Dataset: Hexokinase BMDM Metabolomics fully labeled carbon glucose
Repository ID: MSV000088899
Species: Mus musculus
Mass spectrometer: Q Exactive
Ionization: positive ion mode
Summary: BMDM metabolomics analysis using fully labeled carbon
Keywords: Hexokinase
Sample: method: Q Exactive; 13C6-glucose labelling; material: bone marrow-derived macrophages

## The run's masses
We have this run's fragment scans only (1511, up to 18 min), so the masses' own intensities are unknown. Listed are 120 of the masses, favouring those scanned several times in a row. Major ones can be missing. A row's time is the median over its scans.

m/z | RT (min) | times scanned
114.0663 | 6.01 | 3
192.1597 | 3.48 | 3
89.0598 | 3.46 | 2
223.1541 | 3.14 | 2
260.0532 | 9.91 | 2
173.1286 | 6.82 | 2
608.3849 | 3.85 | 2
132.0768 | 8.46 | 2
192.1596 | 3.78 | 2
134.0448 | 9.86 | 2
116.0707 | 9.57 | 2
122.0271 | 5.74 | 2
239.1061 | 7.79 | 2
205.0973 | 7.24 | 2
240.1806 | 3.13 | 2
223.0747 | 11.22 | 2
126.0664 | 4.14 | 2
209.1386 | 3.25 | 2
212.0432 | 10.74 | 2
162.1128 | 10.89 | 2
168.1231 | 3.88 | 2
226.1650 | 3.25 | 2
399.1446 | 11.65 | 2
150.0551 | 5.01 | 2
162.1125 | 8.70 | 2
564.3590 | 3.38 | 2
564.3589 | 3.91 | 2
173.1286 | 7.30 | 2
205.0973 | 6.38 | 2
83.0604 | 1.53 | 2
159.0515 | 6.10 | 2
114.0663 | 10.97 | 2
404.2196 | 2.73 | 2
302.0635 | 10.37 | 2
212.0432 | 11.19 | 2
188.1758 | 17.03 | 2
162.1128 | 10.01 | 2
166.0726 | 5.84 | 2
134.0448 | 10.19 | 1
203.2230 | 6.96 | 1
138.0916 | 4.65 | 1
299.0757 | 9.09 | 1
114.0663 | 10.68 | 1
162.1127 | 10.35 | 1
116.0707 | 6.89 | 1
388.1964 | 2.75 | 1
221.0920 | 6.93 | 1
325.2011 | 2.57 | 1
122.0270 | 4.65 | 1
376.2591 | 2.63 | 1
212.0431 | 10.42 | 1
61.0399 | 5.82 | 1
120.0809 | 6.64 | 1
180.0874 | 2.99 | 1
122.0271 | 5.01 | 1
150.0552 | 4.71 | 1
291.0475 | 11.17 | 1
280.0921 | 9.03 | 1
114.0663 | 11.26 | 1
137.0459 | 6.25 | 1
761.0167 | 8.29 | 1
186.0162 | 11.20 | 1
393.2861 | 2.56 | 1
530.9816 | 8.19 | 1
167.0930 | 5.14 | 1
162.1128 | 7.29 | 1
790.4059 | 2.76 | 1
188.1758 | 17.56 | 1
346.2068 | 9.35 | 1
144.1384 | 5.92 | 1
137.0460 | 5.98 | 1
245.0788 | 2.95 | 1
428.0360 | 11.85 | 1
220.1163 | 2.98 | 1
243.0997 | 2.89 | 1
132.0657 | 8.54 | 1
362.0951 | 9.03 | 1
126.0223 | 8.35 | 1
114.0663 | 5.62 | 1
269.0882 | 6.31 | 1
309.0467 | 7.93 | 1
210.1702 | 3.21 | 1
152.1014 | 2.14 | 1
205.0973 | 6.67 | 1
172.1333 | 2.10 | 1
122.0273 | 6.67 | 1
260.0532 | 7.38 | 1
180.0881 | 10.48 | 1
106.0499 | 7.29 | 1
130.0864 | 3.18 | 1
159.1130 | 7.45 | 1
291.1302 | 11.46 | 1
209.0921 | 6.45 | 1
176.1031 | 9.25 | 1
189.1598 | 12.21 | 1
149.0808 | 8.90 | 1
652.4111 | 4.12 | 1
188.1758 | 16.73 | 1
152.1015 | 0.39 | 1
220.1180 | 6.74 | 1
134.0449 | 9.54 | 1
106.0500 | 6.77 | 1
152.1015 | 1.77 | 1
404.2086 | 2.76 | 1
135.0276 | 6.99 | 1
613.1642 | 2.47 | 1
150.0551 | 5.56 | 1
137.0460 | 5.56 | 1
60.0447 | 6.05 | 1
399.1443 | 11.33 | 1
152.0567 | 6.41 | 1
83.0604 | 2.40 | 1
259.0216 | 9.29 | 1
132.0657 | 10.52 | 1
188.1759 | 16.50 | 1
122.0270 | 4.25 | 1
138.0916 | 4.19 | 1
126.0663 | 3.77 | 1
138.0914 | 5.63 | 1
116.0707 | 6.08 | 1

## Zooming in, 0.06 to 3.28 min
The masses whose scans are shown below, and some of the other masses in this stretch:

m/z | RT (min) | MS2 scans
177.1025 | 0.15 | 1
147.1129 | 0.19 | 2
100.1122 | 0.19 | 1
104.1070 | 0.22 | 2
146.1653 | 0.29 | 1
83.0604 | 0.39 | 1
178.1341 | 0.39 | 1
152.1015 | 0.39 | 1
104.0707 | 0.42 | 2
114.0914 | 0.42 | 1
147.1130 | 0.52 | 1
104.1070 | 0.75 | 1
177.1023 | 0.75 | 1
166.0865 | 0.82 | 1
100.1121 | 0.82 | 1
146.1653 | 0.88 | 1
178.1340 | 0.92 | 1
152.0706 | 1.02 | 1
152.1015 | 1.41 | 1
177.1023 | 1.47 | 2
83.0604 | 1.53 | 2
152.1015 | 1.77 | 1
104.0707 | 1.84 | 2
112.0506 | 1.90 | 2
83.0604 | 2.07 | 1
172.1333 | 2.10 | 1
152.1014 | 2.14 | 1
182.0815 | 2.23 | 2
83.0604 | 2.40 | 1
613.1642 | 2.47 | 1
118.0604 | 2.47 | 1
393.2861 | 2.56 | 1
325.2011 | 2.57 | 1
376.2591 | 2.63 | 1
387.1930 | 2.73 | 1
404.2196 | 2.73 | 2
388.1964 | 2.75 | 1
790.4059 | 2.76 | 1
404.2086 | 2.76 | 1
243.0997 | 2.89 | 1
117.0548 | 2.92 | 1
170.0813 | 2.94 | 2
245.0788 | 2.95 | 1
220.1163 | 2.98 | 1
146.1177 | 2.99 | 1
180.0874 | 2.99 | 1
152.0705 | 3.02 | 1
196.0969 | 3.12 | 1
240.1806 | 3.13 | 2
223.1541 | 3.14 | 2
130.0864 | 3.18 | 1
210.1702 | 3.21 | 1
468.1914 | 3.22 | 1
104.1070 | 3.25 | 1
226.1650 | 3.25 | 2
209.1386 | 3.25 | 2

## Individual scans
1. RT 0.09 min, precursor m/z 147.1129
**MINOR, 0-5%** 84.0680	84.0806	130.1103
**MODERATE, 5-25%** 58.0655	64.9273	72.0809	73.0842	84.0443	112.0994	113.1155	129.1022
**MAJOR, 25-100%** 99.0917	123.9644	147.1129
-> The ion is C6H15N2O2+.
Peak formulas, by exact mass: 58.0655 = C3H8N+ loss of C3H7NO2; 72.0809 = C4H10N+ loss of C2H5NO2; 84.0443 = C4H6NO+; 84.0806 = C5H10N+ loss of CH5NO2; 99.0917 = C5H11N2+ loss of CH4O2; 129.1022 = C6H13N2O+ loss of H2O; 147.1129 = C6H15N2O2+ precursor

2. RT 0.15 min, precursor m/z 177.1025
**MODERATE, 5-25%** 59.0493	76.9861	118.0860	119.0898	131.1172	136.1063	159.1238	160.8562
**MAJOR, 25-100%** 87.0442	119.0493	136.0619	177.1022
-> The ion is C10H13N2O+.

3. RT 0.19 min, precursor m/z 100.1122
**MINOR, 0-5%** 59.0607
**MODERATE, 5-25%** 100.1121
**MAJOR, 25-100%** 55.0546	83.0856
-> The ion is C6H14N+. Class: Organonitrogen compounds.
Peak formulas, by exact mass: 55.0546 = C4H7+ loss of C2H7N; 83.0856 = C6H11+ loss of NH3; 100.1121 = C6H14N+ precursor

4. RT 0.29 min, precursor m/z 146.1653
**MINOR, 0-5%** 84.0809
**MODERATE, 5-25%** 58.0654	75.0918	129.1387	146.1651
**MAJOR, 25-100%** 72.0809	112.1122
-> C7H19N3, seen as [M+H]+. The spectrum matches spermidine, NCCCCNCCCN (MSI level 2). Stereochemistry is not determined. Compound class: Organonitrogen compounds.
Peak formulas, by exact mass: 58.0654 = C3H8N+ loss of C4H12N2; 72.0809 = C4H10N+ (*CCCCN); 75.0918 = C3H11N2+ loss of C4H9N; 129.1387 = C7H17N2+ loss of NH3; 146.1651 = C7H20N3+ precursor

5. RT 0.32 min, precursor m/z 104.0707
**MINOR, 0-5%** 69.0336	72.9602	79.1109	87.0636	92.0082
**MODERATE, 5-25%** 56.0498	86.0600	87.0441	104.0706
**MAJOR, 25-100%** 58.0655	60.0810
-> The ion is C4H10NO2+.
Peak formulas, by exact mass: 56.0498 = C3H6N+ loss of CH4O2; 58.0655 = C3H8N+ loss of CH2O2; 60.0810 = C3H10N+ loss of CO2; 69.0336 = C4H5O+ loss of H2O + NH3; 86.0600 = C4H8NO+ loss of H2O; 87.0441 = C4H7O2+ loss of NH3; 104.0706 = C4H10NO2+ precursor

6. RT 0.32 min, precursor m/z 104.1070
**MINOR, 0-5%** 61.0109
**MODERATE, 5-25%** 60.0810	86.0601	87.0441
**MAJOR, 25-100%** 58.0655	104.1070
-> The ion is C5H14NO+. Class: Organonitrogen compounds.
Peak formulas, by exact mass: 58.0655 = C3H8N+ loss of C2H6O; 60.0810 = C3H10N+ loss of C2H4O; 104.1070 = C5H14NO+ precursor

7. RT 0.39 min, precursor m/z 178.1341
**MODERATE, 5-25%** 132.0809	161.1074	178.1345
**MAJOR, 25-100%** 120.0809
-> C10H15N3, seen as [M+H]+. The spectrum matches N-(3-(aminomethyl)benzyl)acetamidine, CC(N)=NCc1cccc(CN)c1 (MSI level 2). Class: Benzene and substituted derivatives.
Peak formulas, by exact mass: 120.0809 = C8H10N+ (*Cc1cccc(CN)c1); 132.0809 = C9H10N+ loss of CH6N2; 161.1074 = C10H13N2+ loss of NH3; 178.1345 = C10H16N3+ precursor

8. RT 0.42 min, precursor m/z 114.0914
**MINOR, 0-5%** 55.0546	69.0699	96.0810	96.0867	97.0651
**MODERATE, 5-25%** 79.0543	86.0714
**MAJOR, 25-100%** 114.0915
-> The ion is C6H12NO+.
Peak formulas, by exact mass: 55.0546 = C4H7+ loss of C2H5NO; 69.0699 = C5H9+ loss of CH3NO; 79.0543 = C6H7+ loss of H2O + NH3; 96.0810 = C6H10N+ loss of H2O; 97.0651 = C6H9O+ loss of NH3; 114.0915 = C6H12NO+ precursor

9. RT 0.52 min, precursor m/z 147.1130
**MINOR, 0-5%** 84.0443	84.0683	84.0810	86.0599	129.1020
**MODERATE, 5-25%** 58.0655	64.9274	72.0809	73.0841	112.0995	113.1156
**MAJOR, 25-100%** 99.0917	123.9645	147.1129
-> The ion is C6H15N2O2+.
Peak formulas, by exact mass: 58.0655 = C3H8N+ loss of C3H7NO2; 72.0809 = C4H10N+ loss of C2H5NO2; 84.0443 = C4H6NO+; 84.0810 = C5H10N+ loss of CH5NO2; 86.0599 = C4H8NO+ loss of C2H7NO; 99.0917 = C5H11N2+ loss of CH4O2; 129.1020 = C6H13N2O+ loss of H2O; 147.1129 = C6H15N2O2+ precursor

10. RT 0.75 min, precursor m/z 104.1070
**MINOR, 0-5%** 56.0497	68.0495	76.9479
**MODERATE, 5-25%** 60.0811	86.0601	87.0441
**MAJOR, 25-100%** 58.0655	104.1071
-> The ion is C5H14NO+. Class: Organonitrogen compounds.
Peak formulas, by exact mass: 56.0497 = C3H6N+; 58.0655 = C3H8N+ loss of C2H6O; 60.0811 = C3H10N+ loss of C2H4O; 104.1071 = C5H14NO+ precursor

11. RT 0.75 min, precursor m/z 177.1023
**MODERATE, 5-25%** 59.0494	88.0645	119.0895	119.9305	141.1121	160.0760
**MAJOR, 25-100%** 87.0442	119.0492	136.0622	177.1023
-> The ion is C10H13N2O+.
Peak formulas, by exact mass: 59.0494 = C3H7O+; 119.0492 = C8H7O+ loss of C2H6N2; 136.0622 = C7H8N2O+•; 160.0760 = C10H10NO+ loss of NH3; 177.1023 = C10H13N2O+ precursor

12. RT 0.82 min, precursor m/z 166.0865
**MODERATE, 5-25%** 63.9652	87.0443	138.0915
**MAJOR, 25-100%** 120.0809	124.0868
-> Likely formula C9H11NO2 ([M+H]+, ion C9H12NO2+).
Peak formulas, by exact mass: 87.0443 = C4H7O2+ loss of C5H5N; 120.0809 = C8H10N+ loss of CH2O2; 138.0915 = C8H12NO+ loss of CO
Possible structures for C9H11NO2 [M+H]+ (probability): Phenylalanine, NC(Cc1ccccc1)C(=O)O (0.27); other (0.73)

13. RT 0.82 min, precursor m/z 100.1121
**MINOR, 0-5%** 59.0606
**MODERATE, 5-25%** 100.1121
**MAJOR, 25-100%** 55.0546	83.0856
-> The ion is C6H14N+. Class: Organonitrogen compounds.
Peak formulas, by exact mass: 55.0546 = C4H7+ loss of C2H7N; 83.0856 = C6H11+ loss of NH3; 100.1121 = C6H14N+ precursor

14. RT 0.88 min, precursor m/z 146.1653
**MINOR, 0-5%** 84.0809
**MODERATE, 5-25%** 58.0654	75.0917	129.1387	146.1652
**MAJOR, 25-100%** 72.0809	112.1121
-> Putatively spermidine (C7H19N3, [M+H]+): NCCCCNCCCN No standard was run, so an isomer is possible. Class: Organic nitrogen compounds > Organonitrogen compounds.
Peak formulas, by exact mass: 58.0654 = C3H8N+ loss of C4H12N2; 72.0809 = C4H10N+ (*CCCCN); 75.0917 = C3H11N2+ loss of C4H9N; 129.1387 = C7H17N2+ loss of NH3; 146.1652 = C7H20N3+ precursor

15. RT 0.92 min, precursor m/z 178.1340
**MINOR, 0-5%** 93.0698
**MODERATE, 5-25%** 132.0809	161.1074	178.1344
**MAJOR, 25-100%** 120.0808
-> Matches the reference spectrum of N-(3-(aminomethyl)benzyl)acetamidine. Formula C10H15N3, ion [M+H]+, structure CC(N)=NCc1cccc(CN)c1. Stereochemistry is not determined. Compound class: Benzene and substituted derivatives.
Peak formulas, by exact mass: 93.0698 = C7H9+ loss of C3H7N3; 120.0808 = C8H10N+ (*Cc1cccc(CN)c1); 132.0809 = C9H10N+ loss of CH6N2; 161.1074 = C10H13N2+ loss of NH3; 178.1344 = C10H16N3+ precursor

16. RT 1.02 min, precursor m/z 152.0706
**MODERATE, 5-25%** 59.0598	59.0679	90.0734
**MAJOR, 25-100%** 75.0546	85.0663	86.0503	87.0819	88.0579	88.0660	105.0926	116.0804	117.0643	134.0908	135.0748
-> Ion formula probably C8H10NO2+. Some main peaks are unassigned, so the spectrum may be mixed.

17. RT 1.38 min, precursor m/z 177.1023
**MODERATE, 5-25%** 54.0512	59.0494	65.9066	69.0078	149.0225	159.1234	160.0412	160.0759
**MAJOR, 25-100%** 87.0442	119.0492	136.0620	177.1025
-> The ion is C10H13N2O+.
Peak formulas, by exact mass: 59.0494 = C3H7O+; 69.0078 = C2HN2O+; 119.0492 = C8H7O+ loss of C2H6N2; 160.0759 = C10H10NO+ loss of NH3; 177.1025 = C10H13N2O+ precursor

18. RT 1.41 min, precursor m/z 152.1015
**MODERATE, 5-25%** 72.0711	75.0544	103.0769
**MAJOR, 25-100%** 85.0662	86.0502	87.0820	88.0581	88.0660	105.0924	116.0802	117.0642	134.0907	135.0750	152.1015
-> Mass differences fit NH3 to 135.0750, H2O to 134.0907, H2O + NH3 to 117.0642, 2 H2O to 116.0802.

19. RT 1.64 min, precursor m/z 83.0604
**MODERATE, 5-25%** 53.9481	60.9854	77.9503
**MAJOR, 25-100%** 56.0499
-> Likely formula C4H6N2 ([M+H]+, ion C4H7N2+).
Peak formulas, by exact mass: 56.0499 = C3H6N+ loss of HCN
Possible structures for C4H6N2 [M+H]+ (probability): Fomepizole, Cc1cn[nH]c1 (0.41); 1-Methylimidazole, Cn1ccnc1 (0.09); 4-methylimidazole, Cc1cnc[nH]1 (0.03); other (0.47)

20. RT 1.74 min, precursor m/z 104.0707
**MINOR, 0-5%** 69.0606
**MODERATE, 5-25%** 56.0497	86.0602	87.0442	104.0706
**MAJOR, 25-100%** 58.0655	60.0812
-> Likely formula C4H9NO2 ([M+H]+, ion C4H10NO2+).
Peak formulas, by exact mass: 56.0497 = C3H6N+ loss of CH4O2; 58.0655 = C3H8N+ loss of CH2O2; 60.0812 = C3H10N+ loss of CO2; 86.0602 = C4H8NO+ loss of H2O; 87.0442 = C4H7O2+ loss of NH3; 104.0706 = C4H10NO2+ precursor

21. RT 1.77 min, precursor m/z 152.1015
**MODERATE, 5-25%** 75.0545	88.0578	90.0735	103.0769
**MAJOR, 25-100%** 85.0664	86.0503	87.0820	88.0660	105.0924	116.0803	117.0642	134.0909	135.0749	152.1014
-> Mass differences fit NH3 to 135.0749, H2O to 134.0909, H2O + NH3 to 117.0642, 2 H2O to 116.0803.

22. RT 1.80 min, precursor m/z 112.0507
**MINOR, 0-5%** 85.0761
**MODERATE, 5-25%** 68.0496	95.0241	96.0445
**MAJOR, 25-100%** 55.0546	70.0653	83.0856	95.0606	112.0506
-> Likely formula C4H5N3O ([M+H]+, ion C4H6N3O+). Some main peaks are unassigned, so the spectrum may be mixed.

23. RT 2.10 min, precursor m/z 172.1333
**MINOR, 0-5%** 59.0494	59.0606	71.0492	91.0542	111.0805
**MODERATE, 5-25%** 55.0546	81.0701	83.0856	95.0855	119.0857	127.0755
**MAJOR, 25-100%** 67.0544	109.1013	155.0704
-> The ion is C9H18NO2+.
Peak formulas, by exact mass: 55.0546 = C4H7+; 59.0494 = C3H7O+; 67.0544 = C5H7+; 81.0701 = C6H9+ loss of C3H9NO2; 83.0856 = C6H11+ loss of C3H7NO2; 91.0542 = C7H7+; 95.0855 = C7H11+ loss of C2H7NO2; 109.1013 = C8H13+ loss of CH5NO2; 111.0805 = C7H11O+ loss of C2H7NO; 119.0857 = C9H11+ loss of 2 H2O + NH3; 127.0755 = C7H11O2+ loss of C2H7N

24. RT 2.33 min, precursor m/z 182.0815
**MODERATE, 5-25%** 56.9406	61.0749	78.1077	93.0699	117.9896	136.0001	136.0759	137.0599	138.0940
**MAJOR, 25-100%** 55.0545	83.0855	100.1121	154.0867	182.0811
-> The ion is C9H12NO3+.
Peak formulas, by exact mass: 55.0545 = C4H7+; 83.0855 = C6H11+ loss of C3HNO3; 93.0699 = C7H9+ loss of C2H3NO3; 136.0759 = C8H10NO+ loss of CH2O2; 137.0599 = C8H9O2+ loss of CH3NO; 154.0867 = C8H12NO2+ loss of CO; 182.0811 = C9H12NO3+ precursor
Possible structures for C9H11NO3 [M+H]+ (probability): Tyrosine, NC(Cc1ccc(O)cc1)C(=O)O (0.13); CC12C(=O)N=C(O)C1C1CCC2O1 (0.05); other (0.82)

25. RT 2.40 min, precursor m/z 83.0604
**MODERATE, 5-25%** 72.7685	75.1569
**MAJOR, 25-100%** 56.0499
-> Likely formula C4H6N2 ([M+H]+, ion C4H7N2+). This scan alone may not settle the call.
Peak formulas, by exact mass: 56.0499 = C3H6N+ loss of HCN
Possible structures for C4H6N2 [M+H]+ (probability): Fomepizole, Cc1cn[nH]c1 (0.37); 1-Methylimidazole, Cn1ccnc1 (0.07); 4-methylimidazole, Cc1cnc[nH]1 (0.03); other (0.53)

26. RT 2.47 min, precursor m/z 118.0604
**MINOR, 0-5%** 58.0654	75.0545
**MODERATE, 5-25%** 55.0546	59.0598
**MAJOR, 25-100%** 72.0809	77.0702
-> Unassigned.

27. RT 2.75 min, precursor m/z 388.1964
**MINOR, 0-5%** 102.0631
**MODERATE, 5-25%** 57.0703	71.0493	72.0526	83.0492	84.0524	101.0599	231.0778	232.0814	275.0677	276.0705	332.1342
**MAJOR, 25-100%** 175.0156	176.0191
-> Mass differences fit C4H8 to 332.1342. Low-mass fragments fit 101.0599 C5H9O2+, 83.0492 C5H7O+, 71.0493 C4H7O+, 57.0703 C4H9+.

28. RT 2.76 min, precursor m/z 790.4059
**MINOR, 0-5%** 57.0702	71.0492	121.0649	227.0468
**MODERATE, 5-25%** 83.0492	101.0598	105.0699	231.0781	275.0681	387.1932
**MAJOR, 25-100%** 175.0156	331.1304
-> Low-mass fragments fit 105.0699 C8H9+, 101.0598 C5H9O2+, 83.0492 C5H7O+.

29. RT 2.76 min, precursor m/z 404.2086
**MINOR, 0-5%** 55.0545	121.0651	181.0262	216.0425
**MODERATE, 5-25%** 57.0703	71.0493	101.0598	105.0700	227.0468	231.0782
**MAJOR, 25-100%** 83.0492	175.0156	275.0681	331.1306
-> Likely formula C22H26O6 ([M+NH4]+, ion C22H30NO6+). Some main peaks are unassigned, so the spectrum may be mixed.

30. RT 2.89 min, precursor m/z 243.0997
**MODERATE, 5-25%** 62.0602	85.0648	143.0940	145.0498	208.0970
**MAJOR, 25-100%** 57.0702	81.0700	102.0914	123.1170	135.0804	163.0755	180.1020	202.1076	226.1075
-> Low-mass fragments fit 145.0498 C6H9O4+, 135.0804 C9H11O+, 123.1170 C9H15+, 102.0914 C5H12NO+, 85.0648 C5H9O+, 81.0700 C6H9+, 62.0602 C2H8NO+, 57.0702 C4H9+.

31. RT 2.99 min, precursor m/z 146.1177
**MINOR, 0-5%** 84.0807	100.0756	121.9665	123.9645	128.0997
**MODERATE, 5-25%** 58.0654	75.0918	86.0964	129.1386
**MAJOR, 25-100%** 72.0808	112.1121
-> The ion is C7H16NO2+. Class: Carboxylic acids and derivatives.
Peak formulas, by exact mass: 58.0654 = C3H8N+ loss of C4H8O2; 72.0808 = C4H10N+ loss of C3H6O2; 86.0964 = C5H12N+ loss of C2H4O2

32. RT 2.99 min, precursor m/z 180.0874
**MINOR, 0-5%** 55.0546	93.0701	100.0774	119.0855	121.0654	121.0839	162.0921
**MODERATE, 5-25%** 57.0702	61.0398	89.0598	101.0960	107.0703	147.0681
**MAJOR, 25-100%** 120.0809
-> Low-mass fragments fit 107.0703 C4H11O3+, 101.0960 C6H13O+, 89.0598 C4H9O2+.

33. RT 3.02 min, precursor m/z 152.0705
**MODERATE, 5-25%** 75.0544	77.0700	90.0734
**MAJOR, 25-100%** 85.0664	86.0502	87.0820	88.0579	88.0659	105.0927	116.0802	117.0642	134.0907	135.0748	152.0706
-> Ion formula probably C8H10NO2+. Some main peaks are unassigned, so the spectrum may be mixed.

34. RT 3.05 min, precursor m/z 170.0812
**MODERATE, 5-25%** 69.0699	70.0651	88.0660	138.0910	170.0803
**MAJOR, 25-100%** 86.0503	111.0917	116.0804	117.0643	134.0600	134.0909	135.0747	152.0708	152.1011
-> Likely formula C8H11NO3 ([M+H]+, ion C8H12NO3+). Some main peaks are unassigned, so the spectrum may be mixed.

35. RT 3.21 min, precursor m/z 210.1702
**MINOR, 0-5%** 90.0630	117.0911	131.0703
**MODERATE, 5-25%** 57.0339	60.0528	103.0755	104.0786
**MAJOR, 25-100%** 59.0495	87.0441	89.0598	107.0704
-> Likely formula C9H20O4 ([M+NH4]+, ion C9H24NO4+). Class: Organooxygen compounds.
Peak formulas, by exact mass: 57.0339 = C3H5O+; 59.0495 = C3H7O+; 87.0441 = C4H7O2+; 89.0598 = C4H9O2+; 103.0755 = C5H11O2+; 107.0704 = C4H11O3+; 117.0911 = C6H13O2+

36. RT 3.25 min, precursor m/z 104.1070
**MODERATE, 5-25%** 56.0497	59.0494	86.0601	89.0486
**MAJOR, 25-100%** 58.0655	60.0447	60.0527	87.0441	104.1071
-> Ion formula probably C5H14NO+.
Peak formulas, by exact mass: 56.0497 = C3H6N+; 58.0655 = C3H8N+ loss of C2H6O; 59.0494 = C3H7O+ loss of C2H7N; 60.0447 = C2H6NO+ loss of C3H8; 104.1071 = C5H14NO+ precursor

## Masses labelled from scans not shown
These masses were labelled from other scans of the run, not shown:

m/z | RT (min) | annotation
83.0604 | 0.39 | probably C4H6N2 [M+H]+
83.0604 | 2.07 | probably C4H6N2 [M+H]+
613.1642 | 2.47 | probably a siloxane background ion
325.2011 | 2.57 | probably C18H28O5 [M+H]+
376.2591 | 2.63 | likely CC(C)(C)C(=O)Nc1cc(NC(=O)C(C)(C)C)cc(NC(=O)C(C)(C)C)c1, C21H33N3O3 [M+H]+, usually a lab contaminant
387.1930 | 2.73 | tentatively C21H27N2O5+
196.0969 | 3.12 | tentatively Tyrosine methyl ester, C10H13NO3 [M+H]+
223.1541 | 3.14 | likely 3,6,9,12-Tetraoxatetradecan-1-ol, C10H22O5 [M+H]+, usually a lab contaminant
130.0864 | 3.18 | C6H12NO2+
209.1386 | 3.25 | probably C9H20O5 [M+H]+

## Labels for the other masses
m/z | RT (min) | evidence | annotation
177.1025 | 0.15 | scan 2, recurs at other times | probably C10H13N2O+ (perhaps background, or a peak's tail)
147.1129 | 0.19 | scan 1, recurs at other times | C6H15N2O2+ (perhaps background, or a peak's tail)
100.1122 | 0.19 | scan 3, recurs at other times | C6H14N+ (perhaps background, or a peak's tail)
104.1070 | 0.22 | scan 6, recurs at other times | C5H14NO+ (perhaps background, or a peak's tail)
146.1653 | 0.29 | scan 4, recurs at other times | putatively spermidine, C7H19N3 [M+H]+ (perhaps background, or a peak's tail)
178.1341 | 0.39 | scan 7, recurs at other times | putatively N-(3-(aminomethyl)benzyl)acetamidine, C10H15N3 [M+H]+ (perhaps background, or a peak's tail)
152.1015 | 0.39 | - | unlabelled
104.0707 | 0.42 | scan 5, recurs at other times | C4H10NO2+ (perhaps background, or a peak's tail)
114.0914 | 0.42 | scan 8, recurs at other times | C6H12NO+ (perhaps background, or a peak's tail)
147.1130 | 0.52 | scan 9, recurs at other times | C6H15N2O2+ (perhaps background, or a peak's tail)
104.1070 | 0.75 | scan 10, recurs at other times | C5H14NO+ (perhaps background, or a peak's tail)
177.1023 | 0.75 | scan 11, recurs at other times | C10H13N2O+ (perhaps background, or a peak's tail)
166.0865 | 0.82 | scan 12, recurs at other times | probably C9H11NO2 [M+H]+ (perhaps background, or a peak's tail)
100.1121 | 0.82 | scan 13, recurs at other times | C6H14N+ (perhaps background, or a peak's tail)
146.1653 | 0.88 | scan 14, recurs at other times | putatively spermidine, C7H19N3 [M+H]+ (perhaps background, or a peak's tail)
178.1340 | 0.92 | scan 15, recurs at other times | putatively N-(3-(aminomethyl)benzyl)acetamidine, C10H15N3 [M+H]+ (perhaps background, or a peak's tail)
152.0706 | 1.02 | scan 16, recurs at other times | tentatively C8H10NO2+ (the spectrum may be mixed) (perhaps background, or a peak's tail)
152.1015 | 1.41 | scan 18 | unlabelled
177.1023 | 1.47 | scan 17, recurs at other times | C10H13N2O+ (perhaps background, or a peak's tail)
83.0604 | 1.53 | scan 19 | probably C4H6N2 [M+H]+
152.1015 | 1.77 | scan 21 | unlabelled
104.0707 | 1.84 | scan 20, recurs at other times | probably C4H9NO2 [M+H]+ (perhaps background, or a peak's tail)
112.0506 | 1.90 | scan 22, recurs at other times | probably C4H5N3O [M+H]+ (the spectrum may be mixed) (perhaps background, or a peak's tail)
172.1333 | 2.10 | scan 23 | C9H18NO2+
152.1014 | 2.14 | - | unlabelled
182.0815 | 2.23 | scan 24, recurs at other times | C9H12NO3+ (perhaps background, or a peak's tail)
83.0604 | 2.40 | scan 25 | probably C4H6N2 [M+H]+
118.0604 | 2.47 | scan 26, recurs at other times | unlabelled (perhaps background, or a peak's tail)
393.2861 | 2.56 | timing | probably [M+NH4]+ of the molecule that gives 376.2591 (C21H33N3O3), usually a lab contaminant
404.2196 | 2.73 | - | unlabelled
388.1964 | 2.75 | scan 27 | unlabelled
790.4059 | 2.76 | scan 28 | unlabelled
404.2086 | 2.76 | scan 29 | probably C22H26O6 [M+NH4]+ (the spectrum may be mixed)
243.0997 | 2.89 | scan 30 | unlabelled
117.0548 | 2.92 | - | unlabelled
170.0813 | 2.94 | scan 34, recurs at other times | probably C8H11NO3 [M+H]+ (the spectrum may be mixed) (perhaps background, or a peak's tail)
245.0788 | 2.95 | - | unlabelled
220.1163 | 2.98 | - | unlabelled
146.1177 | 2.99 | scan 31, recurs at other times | C7H16NO2+ (perhaps background, or a peak's tail)
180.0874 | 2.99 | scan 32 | unlabelled
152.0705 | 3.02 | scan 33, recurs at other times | tentatively C8H10NO2+ (the spectrum may be mixed) (perhaps background, or a peak's tail)
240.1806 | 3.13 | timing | probably [M+NH4]+ of the molecule that gives 223.1541 (likely 3,6,9,12-Tetraoxatetradecan-1-ol), usually a lab contaminant
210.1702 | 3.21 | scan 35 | probably C9H20O4 [M+NH4]+
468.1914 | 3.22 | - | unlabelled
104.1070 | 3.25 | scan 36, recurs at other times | tentatively C5H14NO+ (perhaps background, or a peak's tail)
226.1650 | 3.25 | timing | probably [M+NH4]+ of the molecule that gives 209.1386 (C9H20O5)

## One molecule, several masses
- At 2.63 min, 2 masses probably come from one molecule, likely CC(C)(C)C(=O)Nc1cc(NC(=O)C(C)(C)C)cc(NC(=O)C(C)(C)C)c1 (C21H33N3O3), usually a lab contaminant: 376.2591 [M+H]+ and 393.2861 [M+NH4]+.
- At 3.14 min, 2 masses probably come from one molecule, likely 3,6,9,12-Tetraoxatetradecan-1-ol (C10H22O5), usually a lab contaminant: 223.1541 [M+H]+ and 240.1806 [M+NH4]+.
- At 3.25 min, 2 masses probably come from one molecule, C9H20O5: 209.1386 [M+H]+ and 226.1650 [M+NH4]+.